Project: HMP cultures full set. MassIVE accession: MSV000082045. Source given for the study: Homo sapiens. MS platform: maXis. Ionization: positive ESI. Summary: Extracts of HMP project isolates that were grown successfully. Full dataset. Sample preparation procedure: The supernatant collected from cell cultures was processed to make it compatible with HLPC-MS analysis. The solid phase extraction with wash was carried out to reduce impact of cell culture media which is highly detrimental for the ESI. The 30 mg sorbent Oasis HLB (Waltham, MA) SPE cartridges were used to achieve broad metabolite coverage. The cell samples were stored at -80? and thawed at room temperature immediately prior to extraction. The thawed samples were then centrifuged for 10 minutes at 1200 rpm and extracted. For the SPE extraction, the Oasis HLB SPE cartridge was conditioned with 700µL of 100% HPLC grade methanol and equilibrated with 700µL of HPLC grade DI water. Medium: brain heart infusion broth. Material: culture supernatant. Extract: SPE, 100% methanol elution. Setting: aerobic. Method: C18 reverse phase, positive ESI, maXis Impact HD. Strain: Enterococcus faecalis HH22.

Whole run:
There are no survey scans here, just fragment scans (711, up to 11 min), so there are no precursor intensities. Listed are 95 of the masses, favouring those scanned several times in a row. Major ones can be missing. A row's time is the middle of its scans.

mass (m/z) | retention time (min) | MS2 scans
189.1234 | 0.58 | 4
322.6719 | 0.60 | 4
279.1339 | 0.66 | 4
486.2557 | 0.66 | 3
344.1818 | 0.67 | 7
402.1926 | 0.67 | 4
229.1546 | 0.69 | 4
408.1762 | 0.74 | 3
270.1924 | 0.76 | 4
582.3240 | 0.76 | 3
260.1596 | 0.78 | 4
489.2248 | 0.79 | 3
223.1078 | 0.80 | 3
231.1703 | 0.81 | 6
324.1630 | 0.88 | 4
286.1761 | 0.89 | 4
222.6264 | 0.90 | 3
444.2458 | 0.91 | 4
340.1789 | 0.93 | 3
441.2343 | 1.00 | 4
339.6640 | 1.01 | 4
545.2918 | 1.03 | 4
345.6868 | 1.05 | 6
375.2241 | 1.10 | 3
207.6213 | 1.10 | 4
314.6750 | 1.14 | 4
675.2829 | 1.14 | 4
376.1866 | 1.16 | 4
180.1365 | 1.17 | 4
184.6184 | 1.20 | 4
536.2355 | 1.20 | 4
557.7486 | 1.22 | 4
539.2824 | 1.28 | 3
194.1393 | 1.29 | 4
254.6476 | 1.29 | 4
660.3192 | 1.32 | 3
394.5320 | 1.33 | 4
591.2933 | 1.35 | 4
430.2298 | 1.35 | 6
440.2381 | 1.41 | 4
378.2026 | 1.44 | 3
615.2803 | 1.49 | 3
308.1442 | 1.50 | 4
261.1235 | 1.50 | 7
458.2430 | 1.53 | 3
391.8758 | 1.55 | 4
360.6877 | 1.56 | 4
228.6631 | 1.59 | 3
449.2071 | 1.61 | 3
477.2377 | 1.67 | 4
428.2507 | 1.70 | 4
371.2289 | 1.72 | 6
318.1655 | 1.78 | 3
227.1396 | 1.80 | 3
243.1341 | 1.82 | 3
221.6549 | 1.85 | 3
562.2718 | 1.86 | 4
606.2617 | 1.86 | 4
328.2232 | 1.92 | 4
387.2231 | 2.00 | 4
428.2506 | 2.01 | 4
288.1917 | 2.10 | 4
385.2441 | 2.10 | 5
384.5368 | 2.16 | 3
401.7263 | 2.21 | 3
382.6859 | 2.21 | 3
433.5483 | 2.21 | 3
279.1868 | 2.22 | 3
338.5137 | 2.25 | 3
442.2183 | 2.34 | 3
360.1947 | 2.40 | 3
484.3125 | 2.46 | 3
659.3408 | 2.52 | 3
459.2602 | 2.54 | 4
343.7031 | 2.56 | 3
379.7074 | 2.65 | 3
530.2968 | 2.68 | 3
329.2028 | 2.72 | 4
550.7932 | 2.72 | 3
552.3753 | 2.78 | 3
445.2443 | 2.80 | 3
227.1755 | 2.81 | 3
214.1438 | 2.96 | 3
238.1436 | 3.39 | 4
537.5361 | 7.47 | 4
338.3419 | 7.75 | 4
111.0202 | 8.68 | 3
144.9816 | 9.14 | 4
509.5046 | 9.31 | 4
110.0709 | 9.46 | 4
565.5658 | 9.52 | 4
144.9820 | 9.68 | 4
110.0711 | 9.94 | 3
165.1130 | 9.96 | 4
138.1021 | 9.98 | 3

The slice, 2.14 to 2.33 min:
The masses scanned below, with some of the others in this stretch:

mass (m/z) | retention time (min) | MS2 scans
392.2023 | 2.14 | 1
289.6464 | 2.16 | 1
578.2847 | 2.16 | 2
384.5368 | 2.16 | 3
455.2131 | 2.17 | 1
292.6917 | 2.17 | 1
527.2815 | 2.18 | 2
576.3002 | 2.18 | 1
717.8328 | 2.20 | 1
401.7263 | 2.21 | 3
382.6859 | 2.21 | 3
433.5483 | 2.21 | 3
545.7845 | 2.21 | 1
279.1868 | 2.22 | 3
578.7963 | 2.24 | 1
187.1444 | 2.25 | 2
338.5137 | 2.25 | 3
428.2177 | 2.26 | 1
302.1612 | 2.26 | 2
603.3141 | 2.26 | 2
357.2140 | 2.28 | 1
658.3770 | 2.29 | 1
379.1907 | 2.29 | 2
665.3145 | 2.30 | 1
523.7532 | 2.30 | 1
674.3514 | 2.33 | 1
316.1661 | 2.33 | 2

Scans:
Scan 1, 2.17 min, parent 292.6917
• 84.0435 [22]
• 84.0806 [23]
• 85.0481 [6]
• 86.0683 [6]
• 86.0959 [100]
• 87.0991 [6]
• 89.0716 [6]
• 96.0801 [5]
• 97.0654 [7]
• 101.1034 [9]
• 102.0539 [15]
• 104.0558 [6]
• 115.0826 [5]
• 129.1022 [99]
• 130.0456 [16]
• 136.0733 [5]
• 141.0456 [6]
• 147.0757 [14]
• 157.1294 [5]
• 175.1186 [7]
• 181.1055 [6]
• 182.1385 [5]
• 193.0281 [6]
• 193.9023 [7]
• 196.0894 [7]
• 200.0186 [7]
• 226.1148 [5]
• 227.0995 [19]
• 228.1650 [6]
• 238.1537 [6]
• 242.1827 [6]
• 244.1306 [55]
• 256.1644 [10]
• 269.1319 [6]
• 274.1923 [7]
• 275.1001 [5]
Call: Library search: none. Formula: undetermined. Low-mass fragments fit 89.0716 C3H9N2O+, 86.0959 C5H12N+, 84.0806 C5H10N+.

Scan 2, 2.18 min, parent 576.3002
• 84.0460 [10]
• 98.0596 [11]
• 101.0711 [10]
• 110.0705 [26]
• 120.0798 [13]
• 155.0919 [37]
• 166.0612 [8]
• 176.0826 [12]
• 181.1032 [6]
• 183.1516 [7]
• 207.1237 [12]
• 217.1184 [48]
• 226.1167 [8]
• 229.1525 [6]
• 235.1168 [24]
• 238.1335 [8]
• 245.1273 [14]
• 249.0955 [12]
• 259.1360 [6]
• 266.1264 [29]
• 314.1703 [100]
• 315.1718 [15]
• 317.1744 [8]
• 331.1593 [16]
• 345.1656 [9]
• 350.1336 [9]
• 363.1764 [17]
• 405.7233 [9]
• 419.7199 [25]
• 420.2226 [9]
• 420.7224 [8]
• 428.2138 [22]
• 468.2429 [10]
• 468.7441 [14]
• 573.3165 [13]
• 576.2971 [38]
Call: Ion formula probably C28H42N5O8+. This scan alone may not settle the call. Confidence 0.55.
Fragment ions:
576.2971 = C28H42N5O8+ precursor
468.2429 = C21H34N5O7+
420.2226 = C20H30N5O5+
350.1336 = C16H20N3O6+
345.1656 = C15H25N2O7+
331.1593 = C13H23N4O6+
317.1744 = C19H25O4+
314.1703 = C14H24N3O5+
266.1264 = C16H16N3O+
249.0955 = C10H17O7+
245.1273 = C14H17N2O2+
238.1335 = C15H16N3+
226.1167 = C10H16N3O3+
217.1184 = C9H17N2O4+
166.0612 = C7H8N3O2+
155.0919 = C6H11N4O+
120.0798 = C8H10N+
110.0705 = C5H8N3+
101.0711 = C4H9N2O+
98.0596 = C5H8NO+

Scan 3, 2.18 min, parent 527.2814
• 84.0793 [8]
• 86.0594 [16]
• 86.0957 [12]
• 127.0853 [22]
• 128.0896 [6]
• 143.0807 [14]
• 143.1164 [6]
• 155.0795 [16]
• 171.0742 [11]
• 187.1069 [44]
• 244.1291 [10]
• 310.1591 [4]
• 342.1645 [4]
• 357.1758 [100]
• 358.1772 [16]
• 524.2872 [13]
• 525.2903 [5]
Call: Ion C23H39N6O8+, likely [M+H]+ of C23H38N6O8; structure open. This scan alone may not settle the call. Confidence 0.92.
Chance of each structure for C23H38N6O8 [M+H]+:
CC(C)CC(NC(=O)CN)C(=O)N1CC(O)CC1C(=O)NCC(=O)N1CCCC1C(=O)NC(C)C(=O)O (in silico), p=7%
CCC(C)C(NC(=O)CN)C(=O)N1CC(O)CC1C(=O)NCC(=O)N1CCCC1C(=O)NC(C)C(=O)O (in silico), p=4%
something else, p=89%
Fragment ions:
357.1758 = C15H25N4O6+
342.1645 = C15H24N3O6+
310.1591 = C11H24N3O7+
244.1291 = C10H18N3O4+
187.1069 = C8H15N2O3+
171.0742 = C5H9N5O2+•
155.0795 = C5H9N5O+•
143.0807 = C6H11N2O2+
127.0853 = C6H11N2O+
86.0957 = C5H12N+
86.0594 = C4H8NO+
84.0793 = C5H10N+

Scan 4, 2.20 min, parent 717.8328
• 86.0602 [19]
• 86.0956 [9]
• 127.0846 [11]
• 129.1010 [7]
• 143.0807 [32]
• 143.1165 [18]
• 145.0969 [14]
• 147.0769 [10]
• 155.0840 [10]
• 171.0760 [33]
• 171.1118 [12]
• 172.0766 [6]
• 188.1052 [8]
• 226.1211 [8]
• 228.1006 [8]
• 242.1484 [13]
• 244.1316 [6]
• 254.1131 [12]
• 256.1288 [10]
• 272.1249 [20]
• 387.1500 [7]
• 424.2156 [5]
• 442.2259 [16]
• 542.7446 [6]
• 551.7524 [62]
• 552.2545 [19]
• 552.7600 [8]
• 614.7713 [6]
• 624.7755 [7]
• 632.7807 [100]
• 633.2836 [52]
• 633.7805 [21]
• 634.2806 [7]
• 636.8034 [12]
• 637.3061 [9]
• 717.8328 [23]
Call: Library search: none. Formula: undetermined. Low-mass fragments fit 143.0807 C6H11N2O2+, 86.0956 C5H12N+, 86.0602 C4H8NO+.

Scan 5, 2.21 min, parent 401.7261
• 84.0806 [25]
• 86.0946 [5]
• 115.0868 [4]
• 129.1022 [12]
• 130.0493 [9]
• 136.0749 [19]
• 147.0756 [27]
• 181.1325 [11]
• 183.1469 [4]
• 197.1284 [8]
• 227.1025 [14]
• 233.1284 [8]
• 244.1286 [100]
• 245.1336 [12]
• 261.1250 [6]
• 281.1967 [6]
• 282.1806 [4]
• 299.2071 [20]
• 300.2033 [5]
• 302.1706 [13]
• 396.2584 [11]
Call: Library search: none. Formula: undetermined. Low-mass fragments fit 147.0756 C5H11N2O3+, 130.0493 C5H8NO3+, 84.0806 C5H10N+.

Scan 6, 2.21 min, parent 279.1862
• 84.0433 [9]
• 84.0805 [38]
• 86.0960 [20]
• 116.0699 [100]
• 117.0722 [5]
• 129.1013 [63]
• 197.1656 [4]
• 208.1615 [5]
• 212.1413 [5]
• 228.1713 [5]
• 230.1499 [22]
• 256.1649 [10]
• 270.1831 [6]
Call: Ion formula probably C19H23N2+. This scan alone may not settle the call. Some main peaks are unassigned, so the spectrum may be mixed.

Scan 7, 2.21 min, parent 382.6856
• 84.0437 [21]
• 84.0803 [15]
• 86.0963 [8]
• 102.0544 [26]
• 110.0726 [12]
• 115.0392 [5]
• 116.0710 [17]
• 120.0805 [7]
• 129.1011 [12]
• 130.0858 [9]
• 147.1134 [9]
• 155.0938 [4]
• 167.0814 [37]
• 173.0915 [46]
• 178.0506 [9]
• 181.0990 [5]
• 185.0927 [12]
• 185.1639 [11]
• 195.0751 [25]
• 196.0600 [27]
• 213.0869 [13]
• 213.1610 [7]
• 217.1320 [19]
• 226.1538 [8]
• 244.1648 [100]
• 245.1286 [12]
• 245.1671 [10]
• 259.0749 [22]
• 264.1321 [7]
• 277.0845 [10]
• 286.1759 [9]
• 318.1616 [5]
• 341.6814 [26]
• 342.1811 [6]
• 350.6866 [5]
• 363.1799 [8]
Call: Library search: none. Formula: undetermined. Low-mass fragments fit 120.0805 C8H10N+, 116.0710 C5H10NO2+, 115.0392 C5H7O3+, 102.0544 C4H8NO2+, 86.0963 C5H12N+, 84.0803 C5H10N+, 84.0437 C4H6NO+.

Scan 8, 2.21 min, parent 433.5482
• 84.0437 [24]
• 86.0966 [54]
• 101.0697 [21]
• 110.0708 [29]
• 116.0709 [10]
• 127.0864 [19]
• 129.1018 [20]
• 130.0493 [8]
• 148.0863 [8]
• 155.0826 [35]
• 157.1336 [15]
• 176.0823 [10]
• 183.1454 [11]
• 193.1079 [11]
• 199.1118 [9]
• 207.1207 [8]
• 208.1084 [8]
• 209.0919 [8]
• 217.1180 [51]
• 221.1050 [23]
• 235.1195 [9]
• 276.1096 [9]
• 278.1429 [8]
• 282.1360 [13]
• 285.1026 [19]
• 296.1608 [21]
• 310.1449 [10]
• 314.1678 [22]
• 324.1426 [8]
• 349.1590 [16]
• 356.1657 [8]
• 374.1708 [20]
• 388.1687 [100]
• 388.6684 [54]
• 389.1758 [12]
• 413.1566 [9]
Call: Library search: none. Formula: undetermined. Low-mass fragments fit 130.0493 C5H8NO3+, 116.0709 C5H10NO2+, 101.0697 C4H9N2O+, 86.0966 C5H12N+, 84.0437 C4H6NO+.

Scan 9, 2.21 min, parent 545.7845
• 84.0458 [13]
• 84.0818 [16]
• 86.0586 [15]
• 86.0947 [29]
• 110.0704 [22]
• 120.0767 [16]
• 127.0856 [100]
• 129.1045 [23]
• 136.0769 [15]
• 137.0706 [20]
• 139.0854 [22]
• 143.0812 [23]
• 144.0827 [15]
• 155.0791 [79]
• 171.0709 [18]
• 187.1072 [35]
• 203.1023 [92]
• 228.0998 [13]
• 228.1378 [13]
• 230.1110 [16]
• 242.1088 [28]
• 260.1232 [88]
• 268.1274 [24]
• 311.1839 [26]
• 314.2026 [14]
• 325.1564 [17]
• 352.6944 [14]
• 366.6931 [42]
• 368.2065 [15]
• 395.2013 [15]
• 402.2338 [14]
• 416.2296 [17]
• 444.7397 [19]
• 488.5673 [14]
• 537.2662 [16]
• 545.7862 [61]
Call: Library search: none. Formula: undetermined. Low-mass fragments fit 86.0586 C4H8NO+, 84.0818 C5H10N+.

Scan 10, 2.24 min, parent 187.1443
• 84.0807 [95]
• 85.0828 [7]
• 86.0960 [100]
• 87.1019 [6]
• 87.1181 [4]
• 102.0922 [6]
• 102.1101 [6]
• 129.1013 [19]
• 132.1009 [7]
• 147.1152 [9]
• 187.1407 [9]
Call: Ion C9H19N2O2+, likely [M+H]+ of C9H18N2O2; structure open. Confidence 0.81. Likely class: Carboxylic acids and derivatives.
Fragment ions:
132.1009 = C6H14NO2+ loss of C3H5N
129.1013 = C6H13N2O+ loss of C3H6O
102.0922 = C5H12NO+ loss of C4H7NO
86.0960 = C5H12N+
84.0807 = C5H10N+

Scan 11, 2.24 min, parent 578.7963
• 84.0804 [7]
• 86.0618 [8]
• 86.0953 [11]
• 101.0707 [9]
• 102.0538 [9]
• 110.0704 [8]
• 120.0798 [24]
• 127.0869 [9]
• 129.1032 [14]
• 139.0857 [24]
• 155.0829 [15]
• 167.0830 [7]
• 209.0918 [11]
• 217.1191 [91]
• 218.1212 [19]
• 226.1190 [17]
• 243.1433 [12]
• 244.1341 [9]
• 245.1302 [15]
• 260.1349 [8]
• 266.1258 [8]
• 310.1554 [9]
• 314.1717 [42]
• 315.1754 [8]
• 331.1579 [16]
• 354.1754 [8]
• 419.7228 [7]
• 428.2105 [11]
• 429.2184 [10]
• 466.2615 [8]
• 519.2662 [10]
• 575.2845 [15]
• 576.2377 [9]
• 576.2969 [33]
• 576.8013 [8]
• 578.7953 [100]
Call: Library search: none. Formula: undetermined. Low-mass fragments fit 127.0869 C6H11N2O+, 102.0538 C4H8NO2+, 101.0707 C4H9N2O+, 86.0953 C5H12N+, 84.0804 C5H10N+.

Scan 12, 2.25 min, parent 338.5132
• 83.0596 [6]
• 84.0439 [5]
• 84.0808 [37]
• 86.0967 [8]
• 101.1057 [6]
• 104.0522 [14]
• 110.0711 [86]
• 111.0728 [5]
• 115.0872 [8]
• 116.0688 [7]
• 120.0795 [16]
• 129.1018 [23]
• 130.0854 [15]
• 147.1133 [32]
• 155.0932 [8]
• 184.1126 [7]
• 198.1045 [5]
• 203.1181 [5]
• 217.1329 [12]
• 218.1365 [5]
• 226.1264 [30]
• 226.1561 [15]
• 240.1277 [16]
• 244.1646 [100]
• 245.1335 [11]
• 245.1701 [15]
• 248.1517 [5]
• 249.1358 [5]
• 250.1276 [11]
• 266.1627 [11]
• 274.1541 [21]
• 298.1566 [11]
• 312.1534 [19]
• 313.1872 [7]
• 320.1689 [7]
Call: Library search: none. Formula: undetermined. Low-mass fragments fit 115.0872 C5H11N2O+, 86.0967 C5H12N+, 84.0808 C5H10N+, 84.0439 C4H6NO+.

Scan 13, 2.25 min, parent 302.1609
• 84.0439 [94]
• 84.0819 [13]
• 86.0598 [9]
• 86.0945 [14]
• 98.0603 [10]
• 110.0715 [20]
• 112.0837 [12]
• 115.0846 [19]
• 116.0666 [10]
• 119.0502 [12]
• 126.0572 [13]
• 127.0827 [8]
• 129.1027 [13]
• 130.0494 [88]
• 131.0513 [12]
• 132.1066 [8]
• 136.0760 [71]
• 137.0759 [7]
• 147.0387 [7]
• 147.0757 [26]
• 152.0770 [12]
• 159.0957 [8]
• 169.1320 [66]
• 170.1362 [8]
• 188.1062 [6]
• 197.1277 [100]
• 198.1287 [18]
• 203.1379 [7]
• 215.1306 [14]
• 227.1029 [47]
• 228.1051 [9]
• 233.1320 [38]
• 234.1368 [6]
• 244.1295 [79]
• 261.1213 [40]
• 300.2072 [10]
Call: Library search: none. Ranked ion formulas (unconfirmed): C15H20N5O2+ 0.44. Low-mass fragments fit 136.0760 C8H10NO+, 130.0494 C5H8NO3+, 129.1027 C6H13N2O+, 98.0603 C5H8NO+, 86.0598 C4H8NO+, 84.0439 C4H6NO+.

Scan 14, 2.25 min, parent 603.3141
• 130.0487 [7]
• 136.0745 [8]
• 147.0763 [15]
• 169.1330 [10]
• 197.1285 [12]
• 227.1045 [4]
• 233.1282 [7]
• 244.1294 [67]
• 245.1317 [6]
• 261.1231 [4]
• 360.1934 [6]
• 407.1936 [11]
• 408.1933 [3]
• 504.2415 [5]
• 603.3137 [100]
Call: [M+H]+ of C29H42N6O8; probably CC(C)C(N)C(=O)N1CCCC1C(=O)NC(Cc1ccc(O)cc1)C(=O)N1CCCC1C(=O)NC(CCC(N)=O)C(=O)O or a near isomer. Confidence 0.76. Likely class: Polypeptides.
Fragment ions:
603.3137 = C29H43N6O8+ precursor
504.2415 = C24H34N5O7+ loss of C5H9NO
261.1231 = C14H17N2O3+
244.1294 = C10H18N3O4+
233.1282 = C13H17N2O2+
197.1285 = C10H17N2O2+
169.1330 = C9H17N2O+
147.0763 = C5H11N2O3+
136.0745 = C8H10NO+
130.0487 = C5H8NO3+

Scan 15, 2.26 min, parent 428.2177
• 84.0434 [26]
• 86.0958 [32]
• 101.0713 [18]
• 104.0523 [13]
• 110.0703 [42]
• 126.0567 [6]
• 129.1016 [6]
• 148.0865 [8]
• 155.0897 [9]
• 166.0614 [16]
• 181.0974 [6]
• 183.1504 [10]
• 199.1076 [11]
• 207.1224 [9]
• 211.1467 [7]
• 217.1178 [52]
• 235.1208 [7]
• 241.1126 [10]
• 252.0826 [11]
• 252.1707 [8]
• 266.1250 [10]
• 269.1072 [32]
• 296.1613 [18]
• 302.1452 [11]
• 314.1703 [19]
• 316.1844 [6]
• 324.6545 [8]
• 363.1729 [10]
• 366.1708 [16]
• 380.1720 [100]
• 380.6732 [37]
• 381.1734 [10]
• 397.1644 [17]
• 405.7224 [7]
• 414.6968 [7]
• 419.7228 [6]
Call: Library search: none. Formula: undetermined. Low-mass fragments fit 101.0713 C4H9N2O+, 86.0958 C5H12N+.

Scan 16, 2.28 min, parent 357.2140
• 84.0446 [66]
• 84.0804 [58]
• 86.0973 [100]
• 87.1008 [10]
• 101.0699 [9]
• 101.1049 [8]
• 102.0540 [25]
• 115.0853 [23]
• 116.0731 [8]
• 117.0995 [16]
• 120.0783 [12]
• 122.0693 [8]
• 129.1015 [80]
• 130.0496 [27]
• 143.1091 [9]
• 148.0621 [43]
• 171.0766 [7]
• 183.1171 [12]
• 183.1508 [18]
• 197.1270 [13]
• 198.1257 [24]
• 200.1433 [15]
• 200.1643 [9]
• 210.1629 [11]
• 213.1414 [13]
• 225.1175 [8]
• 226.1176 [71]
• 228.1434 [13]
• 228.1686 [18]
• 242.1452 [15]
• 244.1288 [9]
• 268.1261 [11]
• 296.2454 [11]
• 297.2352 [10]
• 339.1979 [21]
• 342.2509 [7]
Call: Ion C16H29N4O5+, likely [M+H]+ of C16H28N4O5; structure open. Confidence 0.83.
Fragment ions:
244.1288 = C10H18N3O4+
228.1686 = C11H22N3O2+
226.1176 = C10H16N3O3+
225.1175 = C6H17N4O5+
200.1643 = C11H22NO2+
200.1433 = C14H18N+
198.1257 = C14H16N+
197.1270 = C10H17N2O2+
183.1171 = C14H15+
171.0766 = C7H11N2O3+
148.0621 = C8H8N2O+•
130.0496 = C5H8NO3+
129.1015 = C6H13N2O+
115.0853 = C5H11N2O+
102.0540 = C4H8NO2+
101.0699 = C4H9N2O+
86.0973 = C5H12N+
84.0804 = C5H10N+
84.0446 = C4H6NO+

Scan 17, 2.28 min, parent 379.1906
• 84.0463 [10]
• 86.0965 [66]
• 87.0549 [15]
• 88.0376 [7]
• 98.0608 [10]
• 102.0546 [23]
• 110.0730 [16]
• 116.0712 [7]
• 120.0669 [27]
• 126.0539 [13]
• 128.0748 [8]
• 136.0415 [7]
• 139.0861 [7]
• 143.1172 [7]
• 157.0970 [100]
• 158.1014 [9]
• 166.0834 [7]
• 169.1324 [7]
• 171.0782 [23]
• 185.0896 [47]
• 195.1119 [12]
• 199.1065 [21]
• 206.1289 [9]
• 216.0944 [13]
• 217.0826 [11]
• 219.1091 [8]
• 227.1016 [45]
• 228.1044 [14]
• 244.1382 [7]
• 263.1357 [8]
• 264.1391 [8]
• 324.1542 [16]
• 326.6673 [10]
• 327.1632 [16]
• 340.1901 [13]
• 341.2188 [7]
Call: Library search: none. Formula: undetermined. Low-mass fragments fit 116.0712 C5H10NO2+, 102.0546 C4H8NO2+, 98.0608 C5H8NO+, 87.0549 C3H7N2O+, 86.0965 C5H12N+.

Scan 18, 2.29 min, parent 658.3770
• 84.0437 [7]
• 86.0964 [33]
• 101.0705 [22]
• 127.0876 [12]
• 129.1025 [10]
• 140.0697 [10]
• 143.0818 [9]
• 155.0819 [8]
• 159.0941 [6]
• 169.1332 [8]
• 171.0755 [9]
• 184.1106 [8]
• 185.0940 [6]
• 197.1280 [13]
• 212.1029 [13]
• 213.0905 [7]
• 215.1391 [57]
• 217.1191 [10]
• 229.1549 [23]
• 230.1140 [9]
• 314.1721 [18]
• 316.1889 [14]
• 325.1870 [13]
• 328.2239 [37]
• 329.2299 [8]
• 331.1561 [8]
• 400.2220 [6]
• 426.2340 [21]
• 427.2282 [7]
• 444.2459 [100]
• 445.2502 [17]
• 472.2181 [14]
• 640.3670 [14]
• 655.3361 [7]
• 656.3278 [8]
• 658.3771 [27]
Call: Ion formula probably C29H52N7O10+. Confidence 0.84.
Fragment ions:
658.3771 = C29H52N7O10+ precursor
640.3670 = C29H50N7O9+ loss of H2O
472.2181 = C22H34NO10+
444.2459 = C19H34N5O7+
229.1549 = C11H21N2O3+
215.1391 = C10H19N2O3+
213.0905 = C14H13O2+
212.1029 = C9H14N3O3+
197.1280 = C10H17N2O2+
184.1106 = C13H14N+
171.0755 = C7H11N2O3+
169.1332 = C9H17N2O+
155.0819 = C7H11N2O2+
143.0818 = C6H11N2O2+
140.0697 = C7H10NO2+
129.1025 = C6H13N2O+
101.0705 = C4H9N2O+
86.0964 = C5H12N+
84.0437 = C4H6NO+

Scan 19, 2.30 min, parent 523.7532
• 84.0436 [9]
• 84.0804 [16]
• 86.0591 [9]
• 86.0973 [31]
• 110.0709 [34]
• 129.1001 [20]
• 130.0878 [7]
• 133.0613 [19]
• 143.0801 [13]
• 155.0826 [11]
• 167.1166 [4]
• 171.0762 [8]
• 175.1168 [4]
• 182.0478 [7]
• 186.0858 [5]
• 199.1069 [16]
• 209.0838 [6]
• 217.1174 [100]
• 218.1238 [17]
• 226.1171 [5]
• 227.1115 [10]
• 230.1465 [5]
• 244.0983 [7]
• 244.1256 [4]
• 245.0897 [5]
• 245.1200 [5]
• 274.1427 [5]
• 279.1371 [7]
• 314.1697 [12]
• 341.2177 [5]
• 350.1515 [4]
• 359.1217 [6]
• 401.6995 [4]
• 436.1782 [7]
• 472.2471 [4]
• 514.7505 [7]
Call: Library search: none. Formula: undetermined. Low-mass fragments fit 86.0973 C5H12N+, 86.0591 C4H8NO+, 84.0804 C5H10N+.

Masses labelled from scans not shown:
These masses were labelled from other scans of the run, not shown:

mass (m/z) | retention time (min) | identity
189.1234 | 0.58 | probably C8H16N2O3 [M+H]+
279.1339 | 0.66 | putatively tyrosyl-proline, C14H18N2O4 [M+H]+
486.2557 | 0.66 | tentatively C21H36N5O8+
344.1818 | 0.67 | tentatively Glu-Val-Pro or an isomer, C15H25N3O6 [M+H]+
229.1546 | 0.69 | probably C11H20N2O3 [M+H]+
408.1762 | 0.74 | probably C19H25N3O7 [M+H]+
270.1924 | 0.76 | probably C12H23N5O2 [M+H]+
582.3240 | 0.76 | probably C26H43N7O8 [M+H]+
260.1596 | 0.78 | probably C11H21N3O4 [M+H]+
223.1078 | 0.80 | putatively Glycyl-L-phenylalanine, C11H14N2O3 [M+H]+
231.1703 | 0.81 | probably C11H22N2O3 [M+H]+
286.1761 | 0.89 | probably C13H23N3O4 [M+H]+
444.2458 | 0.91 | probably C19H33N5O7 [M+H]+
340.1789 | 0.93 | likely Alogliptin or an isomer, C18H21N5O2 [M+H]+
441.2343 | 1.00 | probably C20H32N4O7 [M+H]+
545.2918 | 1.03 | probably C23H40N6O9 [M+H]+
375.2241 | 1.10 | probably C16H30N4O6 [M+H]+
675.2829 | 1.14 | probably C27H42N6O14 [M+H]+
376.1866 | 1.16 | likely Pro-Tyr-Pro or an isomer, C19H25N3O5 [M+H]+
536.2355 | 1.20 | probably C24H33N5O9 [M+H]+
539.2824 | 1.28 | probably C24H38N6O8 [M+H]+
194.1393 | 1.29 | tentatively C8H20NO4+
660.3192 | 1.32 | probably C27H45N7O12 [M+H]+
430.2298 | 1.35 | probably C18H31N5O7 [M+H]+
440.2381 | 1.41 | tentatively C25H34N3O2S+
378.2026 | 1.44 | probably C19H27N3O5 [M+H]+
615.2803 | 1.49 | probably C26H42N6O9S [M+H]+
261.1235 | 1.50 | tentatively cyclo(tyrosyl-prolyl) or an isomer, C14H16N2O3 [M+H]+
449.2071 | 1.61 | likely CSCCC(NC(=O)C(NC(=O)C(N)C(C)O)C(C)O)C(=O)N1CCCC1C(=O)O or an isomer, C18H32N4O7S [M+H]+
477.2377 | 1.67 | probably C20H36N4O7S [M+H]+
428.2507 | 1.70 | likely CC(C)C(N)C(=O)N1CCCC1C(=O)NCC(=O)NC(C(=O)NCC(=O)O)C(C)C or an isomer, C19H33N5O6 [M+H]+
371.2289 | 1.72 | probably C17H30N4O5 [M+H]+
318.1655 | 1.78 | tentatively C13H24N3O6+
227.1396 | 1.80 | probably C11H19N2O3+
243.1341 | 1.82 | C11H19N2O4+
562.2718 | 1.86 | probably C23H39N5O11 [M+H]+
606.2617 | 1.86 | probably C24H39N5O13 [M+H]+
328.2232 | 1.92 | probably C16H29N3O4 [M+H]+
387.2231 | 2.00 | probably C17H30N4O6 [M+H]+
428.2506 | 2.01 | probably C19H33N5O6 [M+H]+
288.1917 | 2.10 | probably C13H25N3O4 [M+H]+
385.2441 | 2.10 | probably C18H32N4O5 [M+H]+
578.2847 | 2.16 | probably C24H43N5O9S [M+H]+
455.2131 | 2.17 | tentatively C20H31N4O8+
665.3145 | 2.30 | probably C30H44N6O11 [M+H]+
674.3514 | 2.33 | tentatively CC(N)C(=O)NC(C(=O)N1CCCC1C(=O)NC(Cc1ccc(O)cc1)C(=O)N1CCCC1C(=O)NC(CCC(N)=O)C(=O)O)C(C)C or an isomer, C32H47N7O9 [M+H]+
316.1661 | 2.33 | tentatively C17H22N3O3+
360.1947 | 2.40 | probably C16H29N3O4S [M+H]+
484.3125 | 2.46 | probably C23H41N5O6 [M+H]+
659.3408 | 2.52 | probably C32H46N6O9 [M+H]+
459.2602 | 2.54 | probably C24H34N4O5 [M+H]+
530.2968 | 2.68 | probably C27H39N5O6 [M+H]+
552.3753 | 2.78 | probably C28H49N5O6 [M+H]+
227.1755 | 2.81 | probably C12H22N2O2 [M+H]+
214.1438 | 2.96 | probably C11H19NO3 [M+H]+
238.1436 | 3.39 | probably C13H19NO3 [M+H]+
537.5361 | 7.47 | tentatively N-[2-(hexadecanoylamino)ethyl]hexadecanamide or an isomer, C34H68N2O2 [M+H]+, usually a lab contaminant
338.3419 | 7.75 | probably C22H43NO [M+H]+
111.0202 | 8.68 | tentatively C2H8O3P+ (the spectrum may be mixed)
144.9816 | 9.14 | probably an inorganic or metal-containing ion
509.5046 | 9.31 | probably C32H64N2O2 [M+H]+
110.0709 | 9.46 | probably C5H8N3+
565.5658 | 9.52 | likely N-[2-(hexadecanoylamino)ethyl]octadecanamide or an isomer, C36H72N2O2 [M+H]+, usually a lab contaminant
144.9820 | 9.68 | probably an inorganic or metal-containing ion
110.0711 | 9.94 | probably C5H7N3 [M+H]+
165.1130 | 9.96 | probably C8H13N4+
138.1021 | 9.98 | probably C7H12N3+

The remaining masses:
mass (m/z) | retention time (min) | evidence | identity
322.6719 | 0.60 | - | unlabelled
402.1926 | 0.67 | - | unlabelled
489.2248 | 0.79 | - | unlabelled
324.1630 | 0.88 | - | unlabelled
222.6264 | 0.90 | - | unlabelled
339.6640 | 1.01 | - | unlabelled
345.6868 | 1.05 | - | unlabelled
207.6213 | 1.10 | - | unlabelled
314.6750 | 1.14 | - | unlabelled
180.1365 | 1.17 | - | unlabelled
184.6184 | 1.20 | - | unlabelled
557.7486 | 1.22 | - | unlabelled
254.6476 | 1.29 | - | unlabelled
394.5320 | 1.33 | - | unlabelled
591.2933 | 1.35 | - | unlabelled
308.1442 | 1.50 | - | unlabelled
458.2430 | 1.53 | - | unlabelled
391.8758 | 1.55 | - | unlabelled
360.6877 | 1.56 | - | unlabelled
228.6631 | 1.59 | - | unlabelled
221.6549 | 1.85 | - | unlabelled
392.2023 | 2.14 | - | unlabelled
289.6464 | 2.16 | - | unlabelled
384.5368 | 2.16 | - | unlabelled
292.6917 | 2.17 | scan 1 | unlabelled
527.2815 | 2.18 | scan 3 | probably C23H38N6O8 [M+H]+
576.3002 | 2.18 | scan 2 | tentatively C28H42N5O8+
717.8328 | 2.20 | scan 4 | unlabelled
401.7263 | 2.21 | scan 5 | unlabelled
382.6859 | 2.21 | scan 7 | unlabelled
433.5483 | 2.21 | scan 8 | unlabelled
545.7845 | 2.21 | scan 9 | unlabelled
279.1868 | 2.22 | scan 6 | tentatively C19H23N2+ (the spectrum may be mixed)
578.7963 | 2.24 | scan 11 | unlabelled
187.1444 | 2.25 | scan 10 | probably C9H18N2O2 [M+H]+
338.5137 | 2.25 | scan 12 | unlabelled
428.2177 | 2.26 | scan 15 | unlabelled
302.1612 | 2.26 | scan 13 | unlabelled
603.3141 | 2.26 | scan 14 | likely CC(C)C(N)C(=O)N1CCCC1C(=O)NC(Cc1ccc(O)cc1)C(=O)N1CCCC1C(=O)NC(CCC(N)=O)C(=O)O or an isomer, C29H42N6O8 [M+H]+
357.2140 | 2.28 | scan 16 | probably C16H28N4O5 [M+H]+
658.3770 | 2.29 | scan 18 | tentatively C29H52N7O10+
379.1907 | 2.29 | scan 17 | unlabelled
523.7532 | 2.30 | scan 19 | unlabelled
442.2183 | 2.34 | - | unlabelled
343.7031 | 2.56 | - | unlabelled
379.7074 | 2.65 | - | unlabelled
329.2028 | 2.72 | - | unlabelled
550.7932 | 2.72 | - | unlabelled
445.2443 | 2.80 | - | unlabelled